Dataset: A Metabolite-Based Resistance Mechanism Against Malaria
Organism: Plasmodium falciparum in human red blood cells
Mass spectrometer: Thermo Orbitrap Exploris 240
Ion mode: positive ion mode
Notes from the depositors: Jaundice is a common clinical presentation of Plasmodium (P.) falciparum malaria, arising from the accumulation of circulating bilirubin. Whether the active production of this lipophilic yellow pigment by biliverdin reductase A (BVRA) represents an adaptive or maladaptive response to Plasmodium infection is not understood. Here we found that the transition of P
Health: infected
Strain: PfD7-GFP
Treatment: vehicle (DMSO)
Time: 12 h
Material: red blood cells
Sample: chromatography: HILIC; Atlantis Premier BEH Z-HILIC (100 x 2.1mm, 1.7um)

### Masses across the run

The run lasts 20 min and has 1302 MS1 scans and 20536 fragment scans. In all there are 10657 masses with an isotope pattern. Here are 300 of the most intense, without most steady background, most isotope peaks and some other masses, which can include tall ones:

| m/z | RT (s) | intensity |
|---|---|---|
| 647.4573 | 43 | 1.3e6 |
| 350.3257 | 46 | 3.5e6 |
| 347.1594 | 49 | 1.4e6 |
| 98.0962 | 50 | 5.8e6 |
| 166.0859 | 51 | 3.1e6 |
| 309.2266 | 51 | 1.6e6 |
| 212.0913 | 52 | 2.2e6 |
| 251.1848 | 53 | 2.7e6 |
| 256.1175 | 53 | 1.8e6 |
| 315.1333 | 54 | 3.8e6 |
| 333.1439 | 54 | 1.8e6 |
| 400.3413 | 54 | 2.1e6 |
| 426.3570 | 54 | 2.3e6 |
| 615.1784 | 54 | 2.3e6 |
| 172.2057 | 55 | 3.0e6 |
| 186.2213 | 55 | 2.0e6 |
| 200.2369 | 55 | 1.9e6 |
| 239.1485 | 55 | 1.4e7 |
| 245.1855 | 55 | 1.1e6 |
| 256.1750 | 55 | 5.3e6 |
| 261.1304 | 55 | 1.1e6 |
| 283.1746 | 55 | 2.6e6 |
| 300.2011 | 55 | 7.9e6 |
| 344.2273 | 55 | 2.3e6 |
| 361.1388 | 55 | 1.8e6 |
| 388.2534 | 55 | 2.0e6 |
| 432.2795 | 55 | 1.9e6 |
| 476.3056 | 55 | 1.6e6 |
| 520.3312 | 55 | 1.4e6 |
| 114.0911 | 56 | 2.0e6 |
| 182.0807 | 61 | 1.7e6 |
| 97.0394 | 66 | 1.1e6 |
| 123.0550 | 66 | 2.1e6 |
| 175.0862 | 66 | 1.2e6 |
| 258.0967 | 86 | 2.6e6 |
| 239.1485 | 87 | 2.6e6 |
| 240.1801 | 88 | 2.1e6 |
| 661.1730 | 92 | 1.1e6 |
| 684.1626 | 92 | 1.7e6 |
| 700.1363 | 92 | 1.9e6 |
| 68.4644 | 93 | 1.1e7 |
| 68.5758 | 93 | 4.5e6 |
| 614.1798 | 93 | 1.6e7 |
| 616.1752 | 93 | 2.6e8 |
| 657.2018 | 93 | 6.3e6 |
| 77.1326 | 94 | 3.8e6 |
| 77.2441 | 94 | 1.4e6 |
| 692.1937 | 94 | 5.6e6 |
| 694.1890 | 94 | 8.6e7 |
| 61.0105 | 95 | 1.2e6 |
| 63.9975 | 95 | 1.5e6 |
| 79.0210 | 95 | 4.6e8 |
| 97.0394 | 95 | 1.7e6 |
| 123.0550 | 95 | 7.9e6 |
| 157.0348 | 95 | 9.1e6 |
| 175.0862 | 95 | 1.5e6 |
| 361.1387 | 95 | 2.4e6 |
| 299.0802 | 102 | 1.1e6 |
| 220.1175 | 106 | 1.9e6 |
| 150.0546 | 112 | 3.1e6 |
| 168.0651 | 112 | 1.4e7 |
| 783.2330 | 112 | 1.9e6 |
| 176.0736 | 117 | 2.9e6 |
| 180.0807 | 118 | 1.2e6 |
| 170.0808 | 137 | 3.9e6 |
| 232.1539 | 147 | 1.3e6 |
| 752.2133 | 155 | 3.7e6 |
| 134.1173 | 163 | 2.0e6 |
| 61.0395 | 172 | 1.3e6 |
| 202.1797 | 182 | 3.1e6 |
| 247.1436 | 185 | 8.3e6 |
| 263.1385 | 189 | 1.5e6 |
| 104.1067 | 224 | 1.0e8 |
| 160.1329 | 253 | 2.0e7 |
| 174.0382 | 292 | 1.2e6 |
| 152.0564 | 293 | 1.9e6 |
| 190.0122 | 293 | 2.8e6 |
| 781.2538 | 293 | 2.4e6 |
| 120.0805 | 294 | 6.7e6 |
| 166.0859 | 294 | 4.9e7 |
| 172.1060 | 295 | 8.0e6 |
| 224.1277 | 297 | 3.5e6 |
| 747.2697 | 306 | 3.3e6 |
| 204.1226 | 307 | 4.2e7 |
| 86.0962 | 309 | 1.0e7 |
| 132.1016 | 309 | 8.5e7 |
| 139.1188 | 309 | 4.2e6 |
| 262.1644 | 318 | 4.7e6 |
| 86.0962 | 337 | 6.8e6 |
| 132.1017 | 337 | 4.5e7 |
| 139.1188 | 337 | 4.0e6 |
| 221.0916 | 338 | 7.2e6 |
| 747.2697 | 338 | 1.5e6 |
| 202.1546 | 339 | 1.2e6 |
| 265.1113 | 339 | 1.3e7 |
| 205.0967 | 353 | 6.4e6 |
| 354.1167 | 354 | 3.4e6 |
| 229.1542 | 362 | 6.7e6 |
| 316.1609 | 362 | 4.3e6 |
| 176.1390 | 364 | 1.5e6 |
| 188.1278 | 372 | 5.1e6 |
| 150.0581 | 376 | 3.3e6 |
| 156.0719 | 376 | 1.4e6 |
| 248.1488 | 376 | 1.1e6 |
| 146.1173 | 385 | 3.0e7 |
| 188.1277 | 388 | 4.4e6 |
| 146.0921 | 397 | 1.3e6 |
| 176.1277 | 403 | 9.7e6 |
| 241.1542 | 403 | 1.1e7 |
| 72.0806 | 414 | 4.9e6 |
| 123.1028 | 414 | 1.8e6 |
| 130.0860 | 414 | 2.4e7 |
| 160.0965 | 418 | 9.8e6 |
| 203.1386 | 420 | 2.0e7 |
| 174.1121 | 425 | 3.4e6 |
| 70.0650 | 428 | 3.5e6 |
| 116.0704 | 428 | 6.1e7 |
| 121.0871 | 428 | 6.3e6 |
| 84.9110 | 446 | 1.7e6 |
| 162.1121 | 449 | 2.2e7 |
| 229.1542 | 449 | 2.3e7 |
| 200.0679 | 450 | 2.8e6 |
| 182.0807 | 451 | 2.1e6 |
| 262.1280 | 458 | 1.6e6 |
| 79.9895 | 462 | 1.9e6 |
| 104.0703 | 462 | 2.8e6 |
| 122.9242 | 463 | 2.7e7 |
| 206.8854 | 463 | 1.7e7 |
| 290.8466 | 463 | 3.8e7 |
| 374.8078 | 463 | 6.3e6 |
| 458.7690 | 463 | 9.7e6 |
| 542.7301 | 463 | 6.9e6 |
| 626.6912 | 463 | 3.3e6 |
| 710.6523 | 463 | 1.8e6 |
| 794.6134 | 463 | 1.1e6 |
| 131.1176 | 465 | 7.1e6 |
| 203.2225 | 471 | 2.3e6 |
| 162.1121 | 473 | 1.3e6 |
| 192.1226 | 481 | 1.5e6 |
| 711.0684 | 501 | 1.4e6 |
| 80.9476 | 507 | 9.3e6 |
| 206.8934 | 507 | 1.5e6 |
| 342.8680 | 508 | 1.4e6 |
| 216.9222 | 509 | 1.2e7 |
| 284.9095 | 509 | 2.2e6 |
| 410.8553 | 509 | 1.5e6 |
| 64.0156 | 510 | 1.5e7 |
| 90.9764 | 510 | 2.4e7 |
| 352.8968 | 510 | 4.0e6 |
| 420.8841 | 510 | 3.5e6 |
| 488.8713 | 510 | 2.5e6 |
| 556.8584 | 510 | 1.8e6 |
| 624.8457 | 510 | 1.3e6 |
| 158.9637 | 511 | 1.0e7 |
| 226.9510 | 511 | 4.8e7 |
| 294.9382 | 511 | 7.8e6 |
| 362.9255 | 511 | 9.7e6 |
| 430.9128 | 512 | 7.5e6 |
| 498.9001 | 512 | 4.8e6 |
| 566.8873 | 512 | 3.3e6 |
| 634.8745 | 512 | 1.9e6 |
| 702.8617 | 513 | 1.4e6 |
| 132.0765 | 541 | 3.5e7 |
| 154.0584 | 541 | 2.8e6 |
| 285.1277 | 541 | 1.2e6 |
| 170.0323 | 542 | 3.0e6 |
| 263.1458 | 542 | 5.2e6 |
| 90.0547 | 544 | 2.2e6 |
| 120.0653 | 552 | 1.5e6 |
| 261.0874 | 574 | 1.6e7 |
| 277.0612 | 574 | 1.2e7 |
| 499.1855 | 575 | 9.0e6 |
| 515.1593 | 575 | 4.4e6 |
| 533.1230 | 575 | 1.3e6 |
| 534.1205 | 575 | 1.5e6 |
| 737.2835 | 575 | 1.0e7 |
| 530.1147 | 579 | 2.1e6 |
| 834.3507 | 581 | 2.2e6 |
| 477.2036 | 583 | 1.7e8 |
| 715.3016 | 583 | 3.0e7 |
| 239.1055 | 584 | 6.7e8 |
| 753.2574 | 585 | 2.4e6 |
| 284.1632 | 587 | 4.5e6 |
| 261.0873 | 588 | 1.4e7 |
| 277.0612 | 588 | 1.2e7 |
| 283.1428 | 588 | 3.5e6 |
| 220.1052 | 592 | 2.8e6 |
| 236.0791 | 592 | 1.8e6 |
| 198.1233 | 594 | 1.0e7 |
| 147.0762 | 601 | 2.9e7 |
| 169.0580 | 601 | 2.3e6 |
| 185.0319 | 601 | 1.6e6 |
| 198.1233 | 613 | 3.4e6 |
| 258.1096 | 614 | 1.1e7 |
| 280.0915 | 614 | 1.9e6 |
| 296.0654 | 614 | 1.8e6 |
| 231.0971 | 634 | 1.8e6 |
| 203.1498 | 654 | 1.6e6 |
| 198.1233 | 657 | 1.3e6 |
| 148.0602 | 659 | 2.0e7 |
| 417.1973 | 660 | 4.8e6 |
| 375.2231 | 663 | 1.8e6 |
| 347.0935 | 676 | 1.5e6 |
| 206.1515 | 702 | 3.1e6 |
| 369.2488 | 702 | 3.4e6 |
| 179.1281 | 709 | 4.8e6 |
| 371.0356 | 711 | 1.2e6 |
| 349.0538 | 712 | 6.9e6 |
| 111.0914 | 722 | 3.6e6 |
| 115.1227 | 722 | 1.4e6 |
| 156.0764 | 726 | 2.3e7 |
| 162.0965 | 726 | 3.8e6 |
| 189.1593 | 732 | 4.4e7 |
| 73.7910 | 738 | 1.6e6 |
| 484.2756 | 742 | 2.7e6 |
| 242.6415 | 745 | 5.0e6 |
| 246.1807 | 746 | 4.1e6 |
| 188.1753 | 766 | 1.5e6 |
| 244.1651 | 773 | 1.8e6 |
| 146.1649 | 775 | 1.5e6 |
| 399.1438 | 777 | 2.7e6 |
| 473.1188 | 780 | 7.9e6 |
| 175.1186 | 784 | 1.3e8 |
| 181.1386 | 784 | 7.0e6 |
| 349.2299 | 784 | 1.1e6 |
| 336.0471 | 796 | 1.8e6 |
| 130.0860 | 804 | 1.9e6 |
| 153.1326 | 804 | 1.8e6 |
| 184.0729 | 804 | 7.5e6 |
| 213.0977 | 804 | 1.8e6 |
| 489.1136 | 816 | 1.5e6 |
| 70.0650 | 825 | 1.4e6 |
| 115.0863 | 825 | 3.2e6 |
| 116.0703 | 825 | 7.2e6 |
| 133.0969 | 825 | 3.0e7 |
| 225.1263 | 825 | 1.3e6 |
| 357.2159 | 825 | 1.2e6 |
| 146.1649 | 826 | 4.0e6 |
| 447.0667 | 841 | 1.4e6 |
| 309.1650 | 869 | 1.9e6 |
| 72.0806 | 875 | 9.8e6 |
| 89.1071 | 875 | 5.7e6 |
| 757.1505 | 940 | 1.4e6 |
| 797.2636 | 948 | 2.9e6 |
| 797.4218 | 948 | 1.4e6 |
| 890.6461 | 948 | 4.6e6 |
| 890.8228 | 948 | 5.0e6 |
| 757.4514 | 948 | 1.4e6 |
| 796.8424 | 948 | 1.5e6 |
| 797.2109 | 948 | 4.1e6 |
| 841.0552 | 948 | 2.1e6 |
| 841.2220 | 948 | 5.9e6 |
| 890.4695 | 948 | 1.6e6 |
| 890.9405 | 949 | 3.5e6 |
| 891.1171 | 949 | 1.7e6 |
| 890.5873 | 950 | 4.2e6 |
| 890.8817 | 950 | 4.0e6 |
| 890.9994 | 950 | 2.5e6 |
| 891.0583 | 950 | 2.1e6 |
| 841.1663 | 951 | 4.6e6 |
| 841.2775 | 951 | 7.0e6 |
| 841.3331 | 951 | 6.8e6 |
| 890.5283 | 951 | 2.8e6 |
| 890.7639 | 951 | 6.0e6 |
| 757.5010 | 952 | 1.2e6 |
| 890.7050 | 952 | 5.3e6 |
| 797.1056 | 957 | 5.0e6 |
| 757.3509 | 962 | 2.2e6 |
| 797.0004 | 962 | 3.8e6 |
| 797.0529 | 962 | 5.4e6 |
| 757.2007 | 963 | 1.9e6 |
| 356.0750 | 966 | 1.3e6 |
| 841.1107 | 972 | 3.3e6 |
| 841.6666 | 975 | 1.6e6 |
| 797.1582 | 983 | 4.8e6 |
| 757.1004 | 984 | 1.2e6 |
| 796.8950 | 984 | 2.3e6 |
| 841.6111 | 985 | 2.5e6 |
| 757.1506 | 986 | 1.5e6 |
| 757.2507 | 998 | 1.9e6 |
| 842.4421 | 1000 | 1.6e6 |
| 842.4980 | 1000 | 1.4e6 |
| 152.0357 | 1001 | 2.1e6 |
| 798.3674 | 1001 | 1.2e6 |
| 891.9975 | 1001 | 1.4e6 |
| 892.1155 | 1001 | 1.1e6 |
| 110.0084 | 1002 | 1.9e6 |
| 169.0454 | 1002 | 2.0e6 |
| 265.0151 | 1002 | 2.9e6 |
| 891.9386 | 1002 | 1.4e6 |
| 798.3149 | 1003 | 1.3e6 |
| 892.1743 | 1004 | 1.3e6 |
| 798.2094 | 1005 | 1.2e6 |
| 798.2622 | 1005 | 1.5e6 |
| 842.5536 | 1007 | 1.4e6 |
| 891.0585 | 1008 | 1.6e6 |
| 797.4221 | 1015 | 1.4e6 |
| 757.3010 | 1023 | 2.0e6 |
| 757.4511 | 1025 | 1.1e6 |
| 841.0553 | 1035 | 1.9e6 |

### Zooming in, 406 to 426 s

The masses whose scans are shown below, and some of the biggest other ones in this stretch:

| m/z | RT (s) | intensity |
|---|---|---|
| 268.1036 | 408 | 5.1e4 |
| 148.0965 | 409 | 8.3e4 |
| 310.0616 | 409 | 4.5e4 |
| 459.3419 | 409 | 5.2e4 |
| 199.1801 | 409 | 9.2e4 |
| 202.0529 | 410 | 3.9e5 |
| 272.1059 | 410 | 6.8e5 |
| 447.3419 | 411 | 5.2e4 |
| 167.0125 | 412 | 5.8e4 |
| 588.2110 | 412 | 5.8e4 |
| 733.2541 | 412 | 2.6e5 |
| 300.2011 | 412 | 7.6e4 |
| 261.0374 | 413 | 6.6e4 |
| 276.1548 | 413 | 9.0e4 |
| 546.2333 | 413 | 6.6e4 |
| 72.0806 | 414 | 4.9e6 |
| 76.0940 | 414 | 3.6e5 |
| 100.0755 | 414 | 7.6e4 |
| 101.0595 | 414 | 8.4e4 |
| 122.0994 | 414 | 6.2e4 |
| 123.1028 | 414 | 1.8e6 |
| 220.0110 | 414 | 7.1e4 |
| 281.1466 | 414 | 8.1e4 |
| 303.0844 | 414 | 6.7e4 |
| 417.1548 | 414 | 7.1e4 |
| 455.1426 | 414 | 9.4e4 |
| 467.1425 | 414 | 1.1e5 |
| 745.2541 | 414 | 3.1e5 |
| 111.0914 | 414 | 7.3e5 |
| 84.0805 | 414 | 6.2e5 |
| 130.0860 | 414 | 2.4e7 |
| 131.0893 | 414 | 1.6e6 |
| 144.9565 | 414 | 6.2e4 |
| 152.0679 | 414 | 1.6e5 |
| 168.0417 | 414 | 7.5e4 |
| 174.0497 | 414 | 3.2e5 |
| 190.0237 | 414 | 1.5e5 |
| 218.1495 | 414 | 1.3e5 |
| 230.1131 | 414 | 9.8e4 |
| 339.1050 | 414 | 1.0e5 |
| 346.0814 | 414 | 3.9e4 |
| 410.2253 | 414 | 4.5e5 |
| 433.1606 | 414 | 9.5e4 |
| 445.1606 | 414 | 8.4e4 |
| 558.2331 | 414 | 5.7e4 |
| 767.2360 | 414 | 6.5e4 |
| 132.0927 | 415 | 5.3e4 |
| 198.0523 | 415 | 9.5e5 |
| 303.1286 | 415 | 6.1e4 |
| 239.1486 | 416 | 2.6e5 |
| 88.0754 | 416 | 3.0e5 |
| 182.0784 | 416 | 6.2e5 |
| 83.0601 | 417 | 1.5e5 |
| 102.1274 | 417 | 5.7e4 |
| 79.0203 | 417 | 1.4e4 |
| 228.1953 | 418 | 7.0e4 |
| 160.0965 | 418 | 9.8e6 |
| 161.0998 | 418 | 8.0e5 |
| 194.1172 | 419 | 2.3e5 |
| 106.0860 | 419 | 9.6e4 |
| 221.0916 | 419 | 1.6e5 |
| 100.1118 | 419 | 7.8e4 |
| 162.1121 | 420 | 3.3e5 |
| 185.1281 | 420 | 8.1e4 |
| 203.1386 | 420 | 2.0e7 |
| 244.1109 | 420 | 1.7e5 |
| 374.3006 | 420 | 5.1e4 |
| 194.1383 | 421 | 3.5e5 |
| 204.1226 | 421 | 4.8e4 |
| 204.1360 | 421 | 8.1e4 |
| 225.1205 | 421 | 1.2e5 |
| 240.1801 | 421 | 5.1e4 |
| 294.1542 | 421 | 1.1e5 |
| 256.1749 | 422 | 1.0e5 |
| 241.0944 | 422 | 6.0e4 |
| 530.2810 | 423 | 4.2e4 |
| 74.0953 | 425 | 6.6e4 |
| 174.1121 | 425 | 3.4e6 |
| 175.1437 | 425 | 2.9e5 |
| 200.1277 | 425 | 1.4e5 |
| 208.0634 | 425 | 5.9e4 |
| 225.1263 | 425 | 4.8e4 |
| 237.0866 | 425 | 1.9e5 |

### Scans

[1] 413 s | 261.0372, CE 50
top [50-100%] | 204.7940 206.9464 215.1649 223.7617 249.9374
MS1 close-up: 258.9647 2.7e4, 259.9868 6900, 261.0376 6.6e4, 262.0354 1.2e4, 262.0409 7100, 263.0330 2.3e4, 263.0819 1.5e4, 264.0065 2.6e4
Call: Reads as inorganic or metal-containing ion. Estimated probability 0.65.

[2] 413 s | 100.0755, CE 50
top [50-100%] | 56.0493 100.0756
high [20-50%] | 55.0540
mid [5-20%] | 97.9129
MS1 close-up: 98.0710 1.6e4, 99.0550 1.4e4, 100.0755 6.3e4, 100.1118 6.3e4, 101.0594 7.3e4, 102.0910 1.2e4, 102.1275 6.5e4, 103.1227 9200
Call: The ion is C5H10NO+. Estimated probability 1.00.
Peaks: 55.0540 C4H7+ (CH3NO lost); 56.0493 C3H6N+ (C2H4O lost); 100.0756 C5H10NO+ precursor

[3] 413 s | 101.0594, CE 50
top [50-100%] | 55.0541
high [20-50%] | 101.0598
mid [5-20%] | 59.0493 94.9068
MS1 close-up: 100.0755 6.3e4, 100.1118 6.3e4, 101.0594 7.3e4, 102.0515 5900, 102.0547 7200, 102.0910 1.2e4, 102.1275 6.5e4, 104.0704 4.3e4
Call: Ion C5H9O2+, likely [M+H]+ of C5H8O2; structure open. Estimated probability 0.83.
Peaks: 55.0541 C4H7+ (CH2O2 lost); 59.0493 C3H7O+ (C2H2O lost); 101.0598 C5H9O2+ precursor

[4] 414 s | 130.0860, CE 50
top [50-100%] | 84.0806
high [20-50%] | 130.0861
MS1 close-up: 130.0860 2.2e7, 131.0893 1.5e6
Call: [M+H]+ of C6H11NO2; best candidate, uncertain: Pipecolic acid, O=C(O)C1CCCCN1. Estimated probability 0.67. Likely class: Carboxylic acids and derivatives.
Possible structures for C6H11NO2 [M+H]+ (probability): Pipecolic acid, O=C(O)C1CCCCN1: 0.67; none of these: 0.33
Peaks: 84.0806 C5H10N+ (CH2O2 lost); 130.0861 C6H12NO2+ precursor

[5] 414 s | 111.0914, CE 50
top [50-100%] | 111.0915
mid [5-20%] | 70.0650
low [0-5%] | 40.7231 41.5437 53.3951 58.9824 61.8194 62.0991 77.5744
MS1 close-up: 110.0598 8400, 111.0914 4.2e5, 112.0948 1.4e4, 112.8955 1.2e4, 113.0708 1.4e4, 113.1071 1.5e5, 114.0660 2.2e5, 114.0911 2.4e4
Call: The ion is C6H11N2+. A better scan would help confirm this. Estimated probability 0.97.
Peaks: 70.0650 C4H8N+ (C2H3N lost); 111.0915 C6H11N2+ precursor

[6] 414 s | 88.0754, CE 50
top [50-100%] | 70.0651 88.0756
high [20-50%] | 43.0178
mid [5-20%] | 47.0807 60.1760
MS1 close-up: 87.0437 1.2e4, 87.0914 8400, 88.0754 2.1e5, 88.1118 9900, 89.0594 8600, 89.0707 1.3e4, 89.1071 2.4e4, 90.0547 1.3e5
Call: The ion is C4H10NO+. Possibly formed in the source. Estimated probability 1.00.
Peaks: 43.0178 C2H3O+ (C2H7N lost); 70.0651 C4H8N+ (H2O lost); 88.0756 C4H10NO+ precursor

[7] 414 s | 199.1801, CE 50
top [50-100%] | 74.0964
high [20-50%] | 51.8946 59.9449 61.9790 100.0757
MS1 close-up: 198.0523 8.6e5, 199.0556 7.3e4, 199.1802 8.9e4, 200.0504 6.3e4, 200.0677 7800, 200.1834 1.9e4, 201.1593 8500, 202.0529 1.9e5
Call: Ion C11H23N2O+, likely [M+H]+ of C11H22N2O; structure open. Estimated probability 0.81. Likely class: Organic carbonic acids and derivatives.
Possible structures for C11H22N2O [M+H]+ (probability): 3-cyclohexyl-1,1-diethylurea, CCN(CC)C(=O)NC1CCCCC1: 0.37; none of these: 0.63
Peaks: 74.0964 C4H12N+; 100.0757 C5H10NO+ (C6H13N lost)

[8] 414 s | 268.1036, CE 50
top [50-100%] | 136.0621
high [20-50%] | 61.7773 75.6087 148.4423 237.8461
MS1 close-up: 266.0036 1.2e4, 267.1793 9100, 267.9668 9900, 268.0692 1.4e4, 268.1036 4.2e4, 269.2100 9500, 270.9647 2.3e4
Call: The ion is C10H14N5O4+. A better scan would help confirm this. Much of the strong signal is not assigned to this ion.

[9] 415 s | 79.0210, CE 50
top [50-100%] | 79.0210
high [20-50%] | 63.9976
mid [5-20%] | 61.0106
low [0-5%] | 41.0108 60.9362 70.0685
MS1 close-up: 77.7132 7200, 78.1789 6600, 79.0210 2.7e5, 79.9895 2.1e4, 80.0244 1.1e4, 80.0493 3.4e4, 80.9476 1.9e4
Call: Ion C2H7OS+, likely [M+H]+ of C2H6OS; structure open. Estimated probability 0.74.
Possible structures for C2H6OS [M+H]+ (probability): Dimethyl sulfoxide, C[S+](C)[O-]: 0.10; 1-sulfanylethanol, CC(O)S: 0.05; 2-Mercaptoethanol, OCCS: 0.04; none of these: 0.81
Peaks: 61.0106 C2H5S+ (H2O lost); 79.0210 C2H7OS+ precursor

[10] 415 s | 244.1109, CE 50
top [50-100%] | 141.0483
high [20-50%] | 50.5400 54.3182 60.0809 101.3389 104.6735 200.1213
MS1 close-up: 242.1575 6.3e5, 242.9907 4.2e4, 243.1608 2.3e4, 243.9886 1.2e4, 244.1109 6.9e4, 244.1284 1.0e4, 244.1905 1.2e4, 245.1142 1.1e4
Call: Tentative composition C10H18N3O2S+. Estimated probability 0.60.
Possible structures for C10H17N3O2S [M+H]+ (probability): S-methyl-ergothioneine, CSc1ncc(CC(C(=O)[O-])[N+](C)(C)C)[nH]1: 0.41; none of these: 0.59
Peaks: 60.0809 C3H10N+; 141.0483 C6H9N2S+; 200.1213 C9H18N3S+ (CO2 lost)

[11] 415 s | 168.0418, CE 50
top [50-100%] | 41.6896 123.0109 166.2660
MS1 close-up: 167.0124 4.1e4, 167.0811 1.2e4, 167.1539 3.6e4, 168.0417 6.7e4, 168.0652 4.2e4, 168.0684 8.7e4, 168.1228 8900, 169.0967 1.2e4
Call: Elutes with scan 4, and the two masses fit one molecule, C6H11NO2, as [M+H]+ there and [M+K]+ here. The ion is then C6H11KNO2+.

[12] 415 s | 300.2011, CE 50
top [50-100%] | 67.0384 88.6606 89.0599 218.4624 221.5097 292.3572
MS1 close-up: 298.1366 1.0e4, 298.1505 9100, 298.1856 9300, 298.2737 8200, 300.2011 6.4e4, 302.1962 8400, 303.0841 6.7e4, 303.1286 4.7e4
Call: Tentative composition C12H30NO7+. This ion alone may not settle the call. Much of the strong signal is not assigned to this ion.

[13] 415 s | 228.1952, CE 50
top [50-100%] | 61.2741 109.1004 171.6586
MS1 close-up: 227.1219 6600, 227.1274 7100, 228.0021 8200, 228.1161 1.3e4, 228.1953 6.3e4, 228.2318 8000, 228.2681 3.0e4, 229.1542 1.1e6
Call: The ion is C13H26NO2+. A better scan would help confirm this. Much of the strong signal is not assigned to this ion.

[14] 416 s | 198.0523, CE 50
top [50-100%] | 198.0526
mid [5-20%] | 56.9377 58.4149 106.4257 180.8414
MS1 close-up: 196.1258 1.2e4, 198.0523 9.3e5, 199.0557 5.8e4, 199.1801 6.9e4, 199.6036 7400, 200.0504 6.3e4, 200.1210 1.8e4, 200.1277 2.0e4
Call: The ion is C7H13KNO3+. This ion alone may not settle the call.

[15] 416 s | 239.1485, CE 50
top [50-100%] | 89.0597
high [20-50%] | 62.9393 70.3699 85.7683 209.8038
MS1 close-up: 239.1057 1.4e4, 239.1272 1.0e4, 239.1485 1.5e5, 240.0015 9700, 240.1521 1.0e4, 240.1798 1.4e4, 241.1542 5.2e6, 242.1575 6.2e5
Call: [M+H]+ of C10H22O6; best candidate, uncertain: pentaethylene glycol, OCCOCCOCCOCCOCCO. Estimated probability 0.52.
Possible structures for C10H22O6 [M+H]+ (probability): pentaethylene glycol, OCCOCCOCCOCCOCCO: 0.52; none of these: 0.48
Peaks: 89.0597 C4H9O2+

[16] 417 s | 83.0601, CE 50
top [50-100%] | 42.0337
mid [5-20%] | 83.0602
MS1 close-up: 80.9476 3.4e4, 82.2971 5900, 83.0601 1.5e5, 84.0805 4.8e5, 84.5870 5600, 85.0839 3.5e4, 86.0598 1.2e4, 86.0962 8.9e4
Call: The ion is C4H7N2+. A better scan would help confirm this. Estimated probability 0.98.
Peaks: 42.0337 C2H4N+ (C2H3N lost); 83.0602 C4H7N2+ precursor

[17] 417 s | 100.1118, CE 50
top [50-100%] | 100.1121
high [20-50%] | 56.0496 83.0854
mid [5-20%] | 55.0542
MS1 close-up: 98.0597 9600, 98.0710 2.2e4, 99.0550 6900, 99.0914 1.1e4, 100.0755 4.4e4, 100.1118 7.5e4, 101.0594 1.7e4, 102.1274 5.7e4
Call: [M+H]+ of C6H13N; best candidate, uncertain: Cyclohexylamine, NC1CCCCC1. Estimated probability 0.59. Likely class: Organonitrogen compounds.
Possible structures for C6H13N [M+H]+ (probability): Cyclohexylamine, NC1CCCCC1: 0.59; none of these: 0.41
Peaks: 55.0542 C4H7+ (C2H7N lost); 56.0496 C3H6N+ (C3H8 lost); 83.0854 C6H11+ (NH3 lost); 100.1121 C6H14N+ precursor

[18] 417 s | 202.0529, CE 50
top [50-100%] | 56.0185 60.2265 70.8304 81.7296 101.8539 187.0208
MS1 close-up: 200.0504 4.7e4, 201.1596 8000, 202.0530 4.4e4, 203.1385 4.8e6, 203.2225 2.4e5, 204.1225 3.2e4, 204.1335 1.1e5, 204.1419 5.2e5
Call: The ion is C8H12NO3S+. A better scan would help confirm this. Much of the strong signal is not assigned to this ion.

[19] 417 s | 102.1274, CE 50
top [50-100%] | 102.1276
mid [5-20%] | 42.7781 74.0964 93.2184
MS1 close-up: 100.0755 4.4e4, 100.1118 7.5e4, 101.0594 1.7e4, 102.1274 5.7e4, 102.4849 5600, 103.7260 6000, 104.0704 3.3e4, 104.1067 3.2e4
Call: The ion is C6H16N+. A better scan would help confirm this.

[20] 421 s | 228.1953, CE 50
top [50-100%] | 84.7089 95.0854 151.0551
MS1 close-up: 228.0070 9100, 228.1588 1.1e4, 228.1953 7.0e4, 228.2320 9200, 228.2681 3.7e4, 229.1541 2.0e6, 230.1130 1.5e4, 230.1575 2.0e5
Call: Tentative composition C13H26NO2+. A better scan would help confirm this.

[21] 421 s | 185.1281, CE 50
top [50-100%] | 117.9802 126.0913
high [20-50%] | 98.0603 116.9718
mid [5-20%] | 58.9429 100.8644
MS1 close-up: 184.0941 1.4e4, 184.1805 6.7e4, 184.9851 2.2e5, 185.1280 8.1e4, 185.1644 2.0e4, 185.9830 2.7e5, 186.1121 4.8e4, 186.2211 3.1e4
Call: Tentative composition C9H17N2O2+. Estimated probability 0.61. The spectrum may be mixed.
Possible structures for C9H16N2O2 [M+H]+ (probability): N-[3-(2-oxopyrrolidin-1-yl)propyl]acetamide, CC(=O)NCCCN1CCCC1=O: 0.10; none of these: 0.90
Peaks: 98.0603 C5H8NO+ (C4H9NO lost); 126.0913 C7H12NO+ (C2H5NO lost)

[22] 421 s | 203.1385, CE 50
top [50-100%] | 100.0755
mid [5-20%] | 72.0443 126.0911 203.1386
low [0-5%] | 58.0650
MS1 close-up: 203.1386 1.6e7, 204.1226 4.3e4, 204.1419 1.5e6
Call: [M+H]+ of C9H18N2O3; best candidate, uncertain: N-Acetylisoputreanine, CC(=O)NCCCNCCCC(=O)O. Estimated probability 0.68.
Possible structures for C9H18N2O3 [M+H]+ (probability): N-Acetylisoputreanine, CC(=O)NCCCNCCCC(=O)O: 0.68; none of these: 0.32
Peaks: 58.0650 C3H8N+; 72.0443 C3H6NO+; 100.0755 C5H10NO+; 126.0911 C7H12NO+ (C2H7NO2 lost); 203.1386 C9H19N2O3+ precursor

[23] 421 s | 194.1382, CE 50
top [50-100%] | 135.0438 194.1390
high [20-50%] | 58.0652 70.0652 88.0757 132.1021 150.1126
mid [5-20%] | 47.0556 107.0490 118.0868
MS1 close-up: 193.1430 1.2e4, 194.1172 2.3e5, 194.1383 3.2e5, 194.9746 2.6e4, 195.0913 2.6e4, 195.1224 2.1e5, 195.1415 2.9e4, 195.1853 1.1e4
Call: The ion is C8H20NO4+. Estimated probability 0.98.
Peaks: 58.0652 C3H8N+; 70.0652 C4H8N+; 88.0757 C4H10NO+; 118.0868 C5H12NO2+ (C3H8O2 lost); 132.1021 C6H14NO2+ (C2H6O2 lost); 150.1126 C6H16NO3+ (C2H4O lost); 194.1390 C8H20NO4+ precursor

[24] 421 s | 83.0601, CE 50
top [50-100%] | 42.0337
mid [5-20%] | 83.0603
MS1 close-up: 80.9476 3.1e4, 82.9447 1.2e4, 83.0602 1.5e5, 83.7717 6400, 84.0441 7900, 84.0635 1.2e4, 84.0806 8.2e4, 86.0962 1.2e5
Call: The ion is C4H7N2+. A better scan would help confirm this. Estimated probability 0.98.
Peaks: 42.0337 C2H4N+ (C2H3N lost); 83.0603 C4H7N2+ precursor

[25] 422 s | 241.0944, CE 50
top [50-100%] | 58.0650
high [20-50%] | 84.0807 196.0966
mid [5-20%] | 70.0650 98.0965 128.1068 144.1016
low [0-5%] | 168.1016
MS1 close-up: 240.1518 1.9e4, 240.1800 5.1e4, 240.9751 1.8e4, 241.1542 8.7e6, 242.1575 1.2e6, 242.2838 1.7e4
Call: [M+K]+ of C9H18N2O3; best candidate, uncertain: N-Acetylisoputreanine, CC(=O)NCCCNCCCC(=O)O. Estimated probability 0.62. Likely class: Carboxylic acids and derivatives. This ion alone may not settle the call. The spectrum may be mixed.
Peaks: 58.0650 C3H8N+; 70.0650 C4H8N+; 84.0807 C5H10N+; 98.0965 C6H12N+; 128.1068 C7H14NO+; 144.1016 C7H14NO2+ (C2H4KNO lost); 168.1016 C9H14NO2+

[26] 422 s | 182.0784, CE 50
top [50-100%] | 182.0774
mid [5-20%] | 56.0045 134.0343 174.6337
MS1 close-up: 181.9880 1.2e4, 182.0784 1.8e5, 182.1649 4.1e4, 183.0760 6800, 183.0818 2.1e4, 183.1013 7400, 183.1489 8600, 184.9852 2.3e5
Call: Elutes with scan 14, and together they fit one molecule, C7H13NO3, as [M+K]+ there and [M+Na]+ here. The ion is then C7H13NNaO3+.

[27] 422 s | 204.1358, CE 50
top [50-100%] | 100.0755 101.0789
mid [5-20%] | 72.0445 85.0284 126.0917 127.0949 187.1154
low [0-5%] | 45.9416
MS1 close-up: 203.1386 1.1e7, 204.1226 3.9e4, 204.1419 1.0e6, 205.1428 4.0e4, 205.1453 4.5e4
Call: Tentative composition C11H19NNaO+. This ion alone may not settle the call. Much of the strong signal is not assigned to this ion. The spectrum may be mixed.

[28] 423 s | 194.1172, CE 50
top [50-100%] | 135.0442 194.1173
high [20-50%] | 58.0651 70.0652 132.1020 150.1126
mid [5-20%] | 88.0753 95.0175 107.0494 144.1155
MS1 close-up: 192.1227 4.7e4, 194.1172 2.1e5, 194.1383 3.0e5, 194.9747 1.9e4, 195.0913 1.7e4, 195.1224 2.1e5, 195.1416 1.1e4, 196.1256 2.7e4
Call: Neutral losses: C3H9N to 135.0442. Small ions: 132.1020 C6H14NO2+, 107.0494 C7H7O+, 88.0753 C4H10NO+, 70.0652 C4H8N+, 58.0651 C3H8N+. Possible markers: 70.0652 (proline immonium). No formula scored well. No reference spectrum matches. The spectrum may be mixed.

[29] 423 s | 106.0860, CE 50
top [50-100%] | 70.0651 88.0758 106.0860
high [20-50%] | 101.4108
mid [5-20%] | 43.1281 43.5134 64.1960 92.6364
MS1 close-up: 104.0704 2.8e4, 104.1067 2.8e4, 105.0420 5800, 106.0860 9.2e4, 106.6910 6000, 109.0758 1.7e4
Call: Best structure, with high confidence: Diethanolamine, OCCNCCO (C4H11NO2, [M+H]+). Estimated probability 0.95. Likely class: Organonitrogen compounds.
Possible structures for C4H11NO2 [M+H]+ (probability): Diethanolamine, OCCNCCO: 0.95; none of these: 0.05
Peaks: 70.0651 C4H8N+ (2 H2O lost); 88.0758 C4H10NO+ (H2O lost); 106.0860 C4H12NO2+ precursor

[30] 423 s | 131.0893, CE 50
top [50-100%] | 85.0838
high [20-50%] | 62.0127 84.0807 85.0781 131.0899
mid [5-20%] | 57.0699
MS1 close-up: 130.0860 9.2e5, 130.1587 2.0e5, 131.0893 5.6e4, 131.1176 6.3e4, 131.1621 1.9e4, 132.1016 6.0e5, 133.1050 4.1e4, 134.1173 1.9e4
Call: The ion is C6H12NO2+. The selected precursor is its M+1 isotope peak. The spectrum may be mixed.

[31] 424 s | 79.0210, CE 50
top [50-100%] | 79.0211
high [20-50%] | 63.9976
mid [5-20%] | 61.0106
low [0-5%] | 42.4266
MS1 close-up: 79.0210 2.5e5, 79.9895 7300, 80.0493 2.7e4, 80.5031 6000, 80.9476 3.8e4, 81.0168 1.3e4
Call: Best structure, with high confidence: Dimethyl sulfoxide, C[S+](C)[O-] (C2H6OS, [M+H]+). Estimated probability 0.90.
Possible structures for C2H6OS [M+H]+ (probability): Dimethyl sulfoxide, C[S+](C)[O-]: 0.90; none of these: 0.10
Peaks: 61.0106 C2H5S+ (H2O lost); 79.0211 C2H7OS+ precursor

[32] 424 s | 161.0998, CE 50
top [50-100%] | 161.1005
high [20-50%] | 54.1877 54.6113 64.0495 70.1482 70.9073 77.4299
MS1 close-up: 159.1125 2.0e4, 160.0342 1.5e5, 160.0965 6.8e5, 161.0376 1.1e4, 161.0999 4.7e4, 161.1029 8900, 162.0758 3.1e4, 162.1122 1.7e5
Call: The ion is C7H14NO3+. The selected precursor is its M+1 isotope peak.

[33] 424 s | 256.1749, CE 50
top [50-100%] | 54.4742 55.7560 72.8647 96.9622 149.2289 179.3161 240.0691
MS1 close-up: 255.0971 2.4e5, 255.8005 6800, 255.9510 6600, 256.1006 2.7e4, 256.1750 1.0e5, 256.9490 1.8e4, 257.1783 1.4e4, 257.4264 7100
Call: Tentative composition C10H26NO6+. This ion alone may not settle the call. Much of the strong signal is not assigned to this ion.

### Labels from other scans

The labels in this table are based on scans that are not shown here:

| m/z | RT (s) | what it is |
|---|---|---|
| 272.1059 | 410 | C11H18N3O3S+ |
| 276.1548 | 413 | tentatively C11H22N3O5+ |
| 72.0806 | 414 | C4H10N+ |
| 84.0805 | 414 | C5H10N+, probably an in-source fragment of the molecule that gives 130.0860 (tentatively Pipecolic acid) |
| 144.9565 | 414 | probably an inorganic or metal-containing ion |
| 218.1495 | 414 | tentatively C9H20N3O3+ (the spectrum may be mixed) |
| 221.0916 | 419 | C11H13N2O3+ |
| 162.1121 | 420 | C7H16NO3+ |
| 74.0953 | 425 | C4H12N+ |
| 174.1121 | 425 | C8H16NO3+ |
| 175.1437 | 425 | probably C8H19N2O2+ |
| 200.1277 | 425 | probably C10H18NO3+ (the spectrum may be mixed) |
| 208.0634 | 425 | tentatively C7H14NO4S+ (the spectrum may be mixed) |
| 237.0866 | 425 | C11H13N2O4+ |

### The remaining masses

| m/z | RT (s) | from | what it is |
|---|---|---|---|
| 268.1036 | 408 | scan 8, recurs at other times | probably C10H14N5O4+ (the spectrum may be mixed) (perhaps background, or a peak's tail) |
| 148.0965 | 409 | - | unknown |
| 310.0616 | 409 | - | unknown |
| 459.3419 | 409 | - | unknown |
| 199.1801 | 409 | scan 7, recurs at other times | probably C11H22N2O [M+H]+ (perhaps background, or a peak's tail) |
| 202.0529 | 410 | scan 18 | probably C8H12NO3S+ (the spectrum may be mixed) |
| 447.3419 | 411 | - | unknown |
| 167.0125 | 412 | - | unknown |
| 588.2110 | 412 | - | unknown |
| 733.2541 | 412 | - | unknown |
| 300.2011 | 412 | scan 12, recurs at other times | tentatively C12H30NO7+ (the spectrum may be mixed) (perhaps background, or a peak's tail) |
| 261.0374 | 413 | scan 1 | probably an inorganic or metal-containing ion |
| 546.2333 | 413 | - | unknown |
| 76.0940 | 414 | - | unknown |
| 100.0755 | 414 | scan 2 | C5H10NO+ |
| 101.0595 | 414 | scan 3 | probably C5H8O2 [M+H]+ |
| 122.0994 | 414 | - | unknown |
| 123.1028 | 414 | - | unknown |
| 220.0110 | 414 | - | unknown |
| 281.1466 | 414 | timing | probably [2M+Na]+ of the molecule that gives 130.0860 (tentatively Pipecolic acid) |
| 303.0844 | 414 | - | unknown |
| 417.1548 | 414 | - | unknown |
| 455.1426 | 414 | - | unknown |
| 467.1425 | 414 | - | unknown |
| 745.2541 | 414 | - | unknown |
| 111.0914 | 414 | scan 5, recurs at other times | probably C6H11N2+ (perhaps background, or a peak's tail) |
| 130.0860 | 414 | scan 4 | tentatively Pipecolic acid, C6H11NO2 [M+H]+ |
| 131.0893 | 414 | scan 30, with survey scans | probably an isotope peak of 130.0860 |
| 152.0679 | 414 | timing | probably [M+Na]+ of the molecule that gives 130.0860 (tentatively Pipecolic acid) |
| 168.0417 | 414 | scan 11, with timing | probably [M+K]+ of the molecule that gives 130.0860 (tentatively Pipecolic acid) |
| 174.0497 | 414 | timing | probably [M+2Na-H]+ of the molecule that gives 130.0860 (tentatively Pipecolic acid) |
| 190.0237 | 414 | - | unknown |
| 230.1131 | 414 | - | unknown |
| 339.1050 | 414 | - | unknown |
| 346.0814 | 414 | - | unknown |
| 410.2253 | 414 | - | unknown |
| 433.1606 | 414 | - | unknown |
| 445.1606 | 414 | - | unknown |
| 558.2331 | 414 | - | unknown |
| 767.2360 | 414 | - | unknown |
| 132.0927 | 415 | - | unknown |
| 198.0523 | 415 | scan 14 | probably C7H13KNO3+, which with 160.0965 and 182.0784 fits [M+K]+ of C7H13NO3 |
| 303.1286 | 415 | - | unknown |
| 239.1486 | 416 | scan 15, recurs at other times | tentatively pentaethylene glycol, C10H22O6 [M+H]+, usually a lab contaminant (perhaps background, or a peak's tail) |
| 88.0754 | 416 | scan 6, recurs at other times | C4H10NO+ (perhaps background, or a peak's tail) |
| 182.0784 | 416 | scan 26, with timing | probably [M+Na]+ of the molecule that gives 198.0523 (C7H13NO3) |
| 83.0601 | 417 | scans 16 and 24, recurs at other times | probably C4H7N2+ (perhaps background, or a peak's tail) |
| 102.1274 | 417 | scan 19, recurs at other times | probably C6H16N+ (perhaps background, or a peak's tail) |
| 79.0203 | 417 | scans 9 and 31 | Dimethyl sulfoxide, C2H6OS [M+H]+, usually a lab contaminant |
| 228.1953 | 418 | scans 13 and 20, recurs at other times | probably C13H26NO2+ (the spectrum may be mixed) (perhaps background, or a peak's tail) |
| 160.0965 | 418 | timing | probably [M+H]+ of the molecule that gives 198.0523 (C7H13NO3) |
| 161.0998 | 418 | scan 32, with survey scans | probably an isotope peak of 160.0965 |
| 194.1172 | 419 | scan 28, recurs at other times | unknown (perhaps background, or a peak's tail) |
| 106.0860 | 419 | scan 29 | Diethanolamine, C4H11NO2 [M+H]+, usually a lab contaminant |
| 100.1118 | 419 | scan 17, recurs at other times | tentatively Cyclohexylamine, C6H13N [M+H]+, usually a lab contaminant (perhaps background, or a peak's tail) |
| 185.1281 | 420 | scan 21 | tentatively C9H17N2O2+ (the spectrum may be mixed) |
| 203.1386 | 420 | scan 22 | tentatively N-Acetylisoputreanine, C9H18N2O3 [M+H]+ |
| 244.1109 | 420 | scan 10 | tentatively C10H18N3O2S+ |
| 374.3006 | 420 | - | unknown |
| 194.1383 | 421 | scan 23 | C8H20NO4+ |
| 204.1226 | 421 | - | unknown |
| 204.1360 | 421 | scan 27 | tentatively C11H19NNaO+ (the spectrum may be mixed) |
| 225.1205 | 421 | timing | probably [M+Na]+ of the molecule that gives 203.1386 (tentatively N-Acetylisoputreanine) |
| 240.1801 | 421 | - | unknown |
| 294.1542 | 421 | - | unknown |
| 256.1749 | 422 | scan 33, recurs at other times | tentatively C10H26NO6+ (the spectrum may be mixed) (perhaps background, or a peak's tail) |
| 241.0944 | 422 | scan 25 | tentatively N-Acetylisoputreanine, C9H18N2O3 [M+K]+ (the spectrum may be mixed) |
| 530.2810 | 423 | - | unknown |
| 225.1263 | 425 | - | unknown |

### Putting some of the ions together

- At 414 s, 6 masses probably come from one molecule, tentatively Pipecolic acid (C6H11NO2): 130.0860 [M+H]+, 152.0679 [M+Na]+, 168.0417 [M+K]+, 174.0497 [M+2Na-H]+, 281.1466 [2M+Na]+ and 84.0805 fragment.
- At 415 s, 3 masses probably come from one molecule, C7H13NO3: 198.0523 [M+K]+, 160.0965 [M+H]+ and 182.0784 [M+Na]+.
- At 420 s, 2 masses probably come from one molecule, tentatively N-Acetylisoputreanine (C9H18N2O3): 203.1386 [M+H]+ and 225.1205 [M+Na]+.